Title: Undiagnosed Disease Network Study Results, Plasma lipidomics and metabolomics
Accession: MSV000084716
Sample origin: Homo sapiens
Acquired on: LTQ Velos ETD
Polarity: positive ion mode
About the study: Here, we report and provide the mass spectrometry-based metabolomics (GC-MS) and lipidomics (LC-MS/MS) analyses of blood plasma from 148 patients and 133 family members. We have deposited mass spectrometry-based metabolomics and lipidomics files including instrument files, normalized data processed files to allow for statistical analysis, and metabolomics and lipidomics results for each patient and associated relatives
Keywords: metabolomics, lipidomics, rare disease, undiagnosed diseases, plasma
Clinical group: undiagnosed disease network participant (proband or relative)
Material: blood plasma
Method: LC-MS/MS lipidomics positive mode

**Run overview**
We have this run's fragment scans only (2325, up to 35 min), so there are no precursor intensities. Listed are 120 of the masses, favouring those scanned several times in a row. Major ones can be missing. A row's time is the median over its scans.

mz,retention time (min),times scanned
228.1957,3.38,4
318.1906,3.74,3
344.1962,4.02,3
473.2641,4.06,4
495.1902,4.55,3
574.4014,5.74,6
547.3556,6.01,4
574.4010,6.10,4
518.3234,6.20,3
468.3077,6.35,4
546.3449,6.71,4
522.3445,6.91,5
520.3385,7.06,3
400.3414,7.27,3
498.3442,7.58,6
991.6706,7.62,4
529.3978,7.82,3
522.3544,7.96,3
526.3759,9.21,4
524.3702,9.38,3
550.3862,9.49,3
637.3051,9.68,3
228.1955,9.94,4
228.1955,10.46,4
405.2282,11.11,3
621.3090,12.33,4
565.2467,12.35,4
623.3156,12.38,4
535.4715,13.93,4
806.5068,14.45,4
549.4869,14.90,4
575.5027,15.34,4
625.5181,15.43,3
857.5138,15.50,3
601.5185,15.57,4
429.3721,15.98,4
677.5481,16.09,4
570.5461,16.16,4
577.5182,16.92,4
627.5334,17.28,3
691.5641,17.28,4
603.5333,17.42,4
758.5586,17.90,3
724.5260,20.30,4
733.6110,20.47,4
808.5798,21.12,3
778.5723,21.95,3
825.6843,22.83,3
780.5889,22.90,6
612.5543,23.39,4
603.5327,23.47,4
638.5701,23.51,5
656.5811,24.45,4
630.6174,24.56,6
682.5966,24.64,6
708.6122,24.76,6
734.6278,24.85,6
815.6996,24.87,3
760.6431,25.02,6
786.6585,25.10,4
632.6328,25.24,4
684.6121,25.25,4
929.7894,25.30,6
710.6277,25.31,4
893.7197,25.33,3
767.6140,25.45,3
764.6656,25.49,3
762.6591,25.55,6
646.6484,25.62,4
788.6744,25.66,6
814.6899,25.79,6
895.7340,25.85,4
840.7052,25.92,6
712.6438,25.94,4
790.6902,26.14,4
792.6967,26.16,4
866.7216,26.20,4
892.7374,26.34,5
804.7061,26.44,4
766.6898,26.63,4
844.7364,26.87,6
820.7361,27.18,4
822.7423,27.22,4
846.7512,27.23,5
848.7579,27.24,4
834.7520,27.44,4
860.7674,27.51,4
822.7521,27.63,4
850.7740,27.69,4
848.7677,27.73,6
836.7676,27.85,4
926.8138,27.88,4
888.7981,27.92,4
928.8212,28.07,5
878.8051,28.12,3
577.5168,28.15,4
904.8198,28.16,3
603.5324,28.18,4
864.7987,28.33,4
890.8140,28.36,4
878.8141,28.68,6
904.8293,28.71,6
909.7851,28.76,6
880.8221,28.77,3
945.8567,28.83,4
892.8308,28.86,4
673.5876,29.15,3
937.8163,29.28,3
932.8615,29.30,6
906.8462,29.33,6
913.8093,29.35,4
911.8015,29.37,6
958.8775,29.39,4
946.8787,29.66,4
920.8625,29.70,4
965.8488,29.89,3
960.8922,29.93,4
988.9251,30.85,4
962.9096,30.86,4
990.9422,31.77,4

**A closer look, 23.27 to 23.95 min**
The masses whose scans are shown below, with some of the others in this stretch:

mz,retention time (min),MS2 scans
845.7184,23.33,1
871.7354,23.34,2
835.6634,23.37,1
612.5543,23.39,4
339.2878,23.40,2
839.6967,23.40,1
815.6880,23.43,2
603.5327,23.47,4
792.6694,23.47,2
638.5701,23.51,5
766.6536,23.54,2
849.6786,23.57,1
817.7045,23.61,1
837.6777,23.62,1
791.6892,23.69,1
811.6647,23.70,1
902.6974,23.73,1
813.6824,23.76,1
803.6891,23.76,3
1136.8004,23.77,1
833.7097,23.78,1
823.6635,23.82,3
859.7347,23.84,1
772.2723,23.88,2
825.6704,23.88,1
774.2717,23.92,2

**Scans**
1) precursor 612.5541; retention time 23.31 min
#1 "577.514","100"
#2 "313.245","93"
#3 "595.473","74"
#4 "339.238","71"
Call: The ion is C37H74NO5+. This scan alone may not settle the call. Much of the strong signal is not assigned to this ion.

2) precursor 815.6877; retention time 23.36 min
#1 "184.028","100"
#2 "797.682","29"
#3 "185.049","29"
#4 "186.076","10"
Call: A weak lead: SM 42:2;O2, C47H93N2O6P, [M+H]+. The selected precursor is its M+2 isotope peak.

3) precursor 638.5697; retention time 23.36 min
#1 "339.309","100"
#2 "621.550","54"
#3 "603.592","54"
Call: Best ion formula, uncertain: C39H76NO5+. Much of the strong signal is not assigned to this ion.

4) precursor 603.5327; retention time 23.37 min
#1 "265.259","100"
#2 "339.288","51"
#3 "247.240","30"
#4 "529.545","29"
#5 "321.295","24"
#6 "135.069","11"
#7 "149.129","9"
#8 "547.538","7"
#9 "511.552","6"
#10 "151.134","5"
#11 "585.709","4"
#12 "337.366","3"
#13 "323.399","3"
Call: The ion is C39H71O4+. Much of the strong signal is not assigned to this ion.

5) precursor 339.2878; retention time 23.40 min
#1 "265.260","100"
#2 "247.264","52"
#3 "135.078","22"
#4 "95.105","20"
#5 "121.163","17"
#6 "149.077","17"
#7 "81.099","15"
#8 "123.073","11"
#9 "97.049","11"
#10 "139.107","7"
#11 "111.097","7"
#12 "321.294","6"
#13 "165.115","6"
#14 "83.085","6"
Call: Best ion formula, uncertain: C21H39O3+. This scan alone may not settle the call. Much of the strong signal is not assigned to this ion.

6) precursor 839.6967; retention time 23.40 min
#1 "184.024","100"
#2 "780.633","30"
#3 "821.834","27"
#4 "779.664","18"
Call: Best ion formula, uncertain: C49H96N2O6P+. This scan alone may not settle the call.

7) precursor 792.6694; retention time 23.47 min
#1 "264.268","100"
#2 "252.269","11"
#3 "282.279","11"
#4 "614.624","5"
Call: Likely the lipid HexCer 42:2;O2 (C48H91NO8, [M+H-H2O]+).
Fragment ions: 252.269 = C17H34N+; 264.268 = C18H34N+; 282.279 = C18H36NO+; 614.624 = C42H80NO+ (C6H10O6 lost)

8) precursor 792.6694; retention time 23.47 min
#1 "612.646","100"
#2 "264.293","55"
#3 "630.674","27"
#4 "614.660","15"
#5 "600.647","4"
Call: Likely the lipid HexCer 42:2;O2 (C48H91NO8, [M+H-H2O]+). This scan alone may not settle the call.
Fragment ions: 612.646 = C43H82N+ (C5H8O7 lost); 614.660 = C43H84N+ (C5H6O7 lost)

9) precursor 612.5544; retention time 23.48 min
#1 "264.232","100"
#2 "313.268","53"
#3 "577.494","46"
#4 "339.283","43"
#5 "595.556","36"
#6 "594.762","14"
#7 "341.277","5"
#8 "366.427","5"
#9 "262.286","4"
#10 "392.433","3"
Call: The ion is C37H74NO5+.

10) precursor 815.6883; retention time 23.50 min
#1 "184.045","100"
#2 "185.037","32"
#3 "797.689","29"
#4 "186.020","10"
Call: Best ion formula, uncertain: C47H94N2O6P+. The selected precursor is its M+2 isotope peak.

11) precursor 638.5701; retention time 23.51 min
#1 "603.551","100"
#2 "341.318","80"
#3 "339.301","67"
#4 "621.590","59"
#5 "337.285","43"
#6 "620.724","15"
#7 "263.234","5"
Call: Best ion formula, uncertain: C39H76NO5+. Much of the strong signal is not assigned to this ion.

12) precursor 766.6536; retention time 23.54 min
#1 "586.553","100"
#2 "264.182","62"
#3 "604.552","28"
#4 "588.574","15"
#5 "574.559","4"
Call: A weak lead: HexCer 40:1;O2, C46H89NO8, [M+H-H2O]+.
Fragment ions: 586.553 = C39H72NO2+ (C7H16O5 lost); 604.552 = C35H74NO6+ (C11H14O lost)

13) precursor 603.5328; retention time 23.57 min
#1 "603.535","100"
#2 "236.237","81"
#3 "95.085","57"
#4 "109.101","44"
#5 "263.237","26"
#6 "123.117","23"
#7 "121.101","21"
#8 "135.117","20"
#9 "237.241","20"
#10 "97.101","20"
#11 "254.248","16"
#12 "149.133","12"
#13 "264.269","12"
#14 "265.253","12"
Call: The ion is C39H71O4+. Likely class: Glycerolipids.
Fragment ions: 95.085 = C7H11+; 97.101 = C7H13+; 109.101 = C8H13+; 121.101 = C9H13+; 123.117 = C9H15+; 135.117 = C10H15+; 149.133 = C11H17+; 263.237 = C18H31O+; 265.253 = C18H33O+; 603.535 = C39H71O4+ (precursor)

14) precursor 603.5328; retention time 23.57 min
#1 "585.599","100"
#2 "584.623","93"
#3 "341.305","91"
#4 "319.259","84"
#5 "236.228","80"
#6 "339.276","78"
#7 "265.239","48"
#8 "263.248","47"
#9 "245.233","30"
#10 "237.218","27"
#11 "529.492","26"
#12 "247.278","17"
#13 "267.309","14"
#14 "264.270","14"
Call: Best ion formula, uncertain: C39H71O4+. This scan alone may not settle the call. Much of the strong signal is not assigned to this ion.

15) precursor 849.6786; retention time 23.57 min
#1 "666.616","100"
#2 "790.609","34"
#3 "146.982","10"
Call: [M+Na]+ of SM 43:2;O2, C48H95N2O6P.
Fragment ions: 146.982 = C2H5NaO4P+; 790.609 = C45H86NNaO6P+ (C3H9N lost)

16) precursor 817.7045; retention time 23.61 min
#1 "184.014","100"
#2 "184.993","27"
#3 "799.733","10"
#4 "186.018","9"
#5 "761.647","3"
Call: A weak lead: SM 42:1;O2, C47H95N2O6P, [M+H]+. The selected precursor is its M+2 isotope peak.

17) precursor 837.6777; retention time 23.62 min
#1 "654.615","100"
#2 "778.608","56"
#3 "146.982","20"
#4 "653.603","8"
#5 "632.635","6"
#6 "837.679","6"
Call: Likely the lipid SM 42:1;O2 (C47H95N2O6P, [M+Na]+).
Fragment ions: 146.982 = C2H5NaO4P+; 632.635 = C42H82NO2+; 778.608 = C44H86NNaO6P+ (C3H9N lost); 837.679 = C47H95N2NaO6P+ (precursor)

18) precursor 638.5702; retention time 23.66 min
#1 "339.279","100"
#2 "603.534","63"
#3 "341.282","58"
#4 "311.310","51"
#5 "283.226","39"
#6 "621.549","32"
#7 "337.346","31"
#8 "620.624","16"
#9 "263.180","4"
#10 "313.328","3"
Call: Best ion formula, uncertain: C39H76NO5+.

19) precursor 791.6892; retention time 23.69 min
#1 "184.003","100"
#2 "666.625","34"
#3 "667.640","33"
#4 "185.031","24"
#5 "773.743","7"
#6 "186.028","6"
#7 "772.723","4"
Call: Best ion formula, uncertain: C45H94N2O6P+. The selected precursor is its M+2 isotope peak.

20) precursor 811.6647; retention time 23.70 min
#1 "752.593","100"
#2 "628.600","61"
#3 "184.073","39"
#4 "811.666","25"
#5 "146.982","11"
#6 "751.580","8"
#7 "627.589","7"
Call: Likely the lipid SM 40:0;O2 (C45H93N2O6P, [M+Na]+).
Fragment ions: 146.982 = C2H5NaO4P+; 752.593 = C42H84NNaO6P+ (C3H9N lost); 811.666 = C45H93N2NaO6P+ (precursor)

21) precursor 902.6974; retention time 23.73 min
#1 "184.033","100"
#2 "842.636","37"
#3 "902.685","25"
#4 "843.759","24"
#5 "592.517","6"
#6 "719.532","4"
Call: Best ion formula, uncertain: C54H97NO7P+. This scan alone may not settle the call. Much of the strong signal is not assigned to this ion.

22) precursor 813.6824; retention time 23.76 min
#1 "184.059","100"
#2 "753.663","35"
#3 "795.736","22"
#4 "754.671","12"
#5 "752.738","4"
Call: Best ion formula, uncertain: C47H94N2O6P+. This scan alone may not settle the call.

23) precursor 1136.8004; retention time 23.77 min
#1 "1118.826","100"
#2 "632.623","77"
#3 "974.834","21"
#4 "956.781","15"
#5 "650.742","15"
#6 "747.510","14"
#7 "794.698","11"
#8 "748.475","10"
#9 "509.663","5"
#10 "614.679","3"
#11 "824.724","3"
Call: Best ion formula, uncertain: C60H114NO18+. This scan alone may not settle the call.

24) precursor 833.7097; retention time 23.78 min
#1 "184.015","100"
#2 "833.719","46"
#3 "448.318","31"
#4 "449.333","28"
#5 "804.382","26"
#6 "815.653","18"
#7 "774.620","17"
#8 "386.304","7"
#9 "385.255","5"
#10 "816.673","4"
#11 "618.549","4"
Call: Ion C47H98N2O7P+, likely [M+H]+ of C47H97N2O7P; structure open. This scan alone may not settle the call.
Fragment ions: 184.015 = C7H7NO3P+; 386.304 = C25H40NO2+; 448.318 = C23H47NO5P+; 833.719 = C47H98N2O7P+ (precursor)

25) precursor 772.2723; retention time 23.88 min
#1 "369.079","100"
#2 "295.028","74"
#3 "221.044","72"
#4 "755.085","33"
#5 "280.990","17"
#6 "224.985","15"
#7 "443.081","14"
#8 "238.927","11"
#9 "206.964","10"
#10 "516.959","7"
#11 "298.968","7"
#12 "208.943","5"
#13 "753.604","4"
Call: Reads as siloxane background ion. This scan alone may not settle the call.

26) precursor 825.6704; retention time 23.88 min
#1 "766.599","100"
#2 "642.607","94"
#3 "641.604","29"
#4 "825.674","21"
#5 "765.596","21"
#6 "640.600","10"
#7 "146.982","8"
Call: Best ion formula, uncertain: C46H93N2NaO6P+. Likely class: Sphingolipids. The selected precursor is its M+2 isotope peak.

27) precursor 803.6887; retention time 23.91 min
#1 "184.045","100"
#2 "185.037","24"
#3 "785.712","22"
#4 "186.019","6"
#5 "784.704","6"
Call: Best ion formula, uncertain: C46H94N2O6P+. The selected precursor is its M+2 isotope peak.

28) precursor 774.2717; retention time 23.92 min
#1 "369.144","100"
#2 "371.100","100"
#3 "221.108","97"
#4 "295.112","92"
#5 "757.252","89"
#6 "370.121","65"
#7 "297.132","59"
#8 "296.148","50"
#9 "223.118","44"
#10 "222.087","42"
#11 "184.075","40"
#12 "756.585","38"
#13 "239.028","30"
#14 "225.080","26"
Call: Reads as siloxane background ion. This scan alone may not settle the call.

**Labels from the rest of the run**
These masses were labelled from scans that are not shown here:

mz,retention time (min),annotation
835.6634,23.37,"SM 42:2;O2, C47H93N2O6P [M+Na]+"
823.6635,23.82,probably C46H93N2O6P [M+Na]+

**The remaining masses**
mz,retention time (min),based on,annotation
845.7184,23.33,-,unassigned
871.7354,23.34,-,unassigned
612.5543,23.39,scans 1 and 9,probably C37H74NO5+ (the spectrum may be mixed)
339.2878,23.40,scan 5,tentatively C21H39O3+ (the spectrum may be mixed)
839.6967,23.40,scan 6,tentatively C49H96N2O6P+
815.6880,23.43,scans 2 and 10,perhaps an isotope peak of C47H94N2O6P+
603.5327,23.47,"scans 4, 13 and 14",probably C39H71O4+ (the spectrum may be mixed)
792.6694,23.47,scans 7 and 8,"likely HexCer 42:2;O2, C48H91NO8 [M+H-H2O]+"
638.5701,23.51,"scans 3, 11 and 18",tentatively C39H76NO5+ (the spectrum may be mixed)
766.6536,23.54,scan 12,"tentatively HexCer 40:1;O2, C46H89NO8 [M+H-H2O]+"
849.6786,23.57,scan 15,"SM 43:2;O2, C48H95N2O6P [M+Na]+"
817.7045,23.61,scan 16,perhaps an isotope peak of C47H96N2O6P+
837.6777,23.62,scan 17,"likely SM 42:1;O2, C47H95N2O6P [M+Na]+"
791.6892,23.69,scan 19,perhaps an isotope peak of C45H94N2O6P+
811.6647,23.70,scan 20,"likely SM 40:0;O2, C45H93N2O6P [M+Na]+"
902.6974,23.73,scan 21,tentatively C54H97NO7P+ (the spectrum may be mixed)
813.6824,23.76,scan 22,tentatively C47H94N2O6P+
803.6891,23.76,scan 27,perhaps an isotope peak of C46H94N2O6P+
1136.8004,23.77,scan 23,tentatively C60H114NO18+
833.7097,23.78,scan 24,probably C47H97N2O7P [M+H]+
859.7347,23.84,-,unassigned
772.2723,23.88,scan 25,probably a siloxane background ion
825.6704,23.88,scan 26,perhaps an isotope peak of C46H93N2NaO6P+
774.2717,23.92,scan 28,probably a siloxane background ion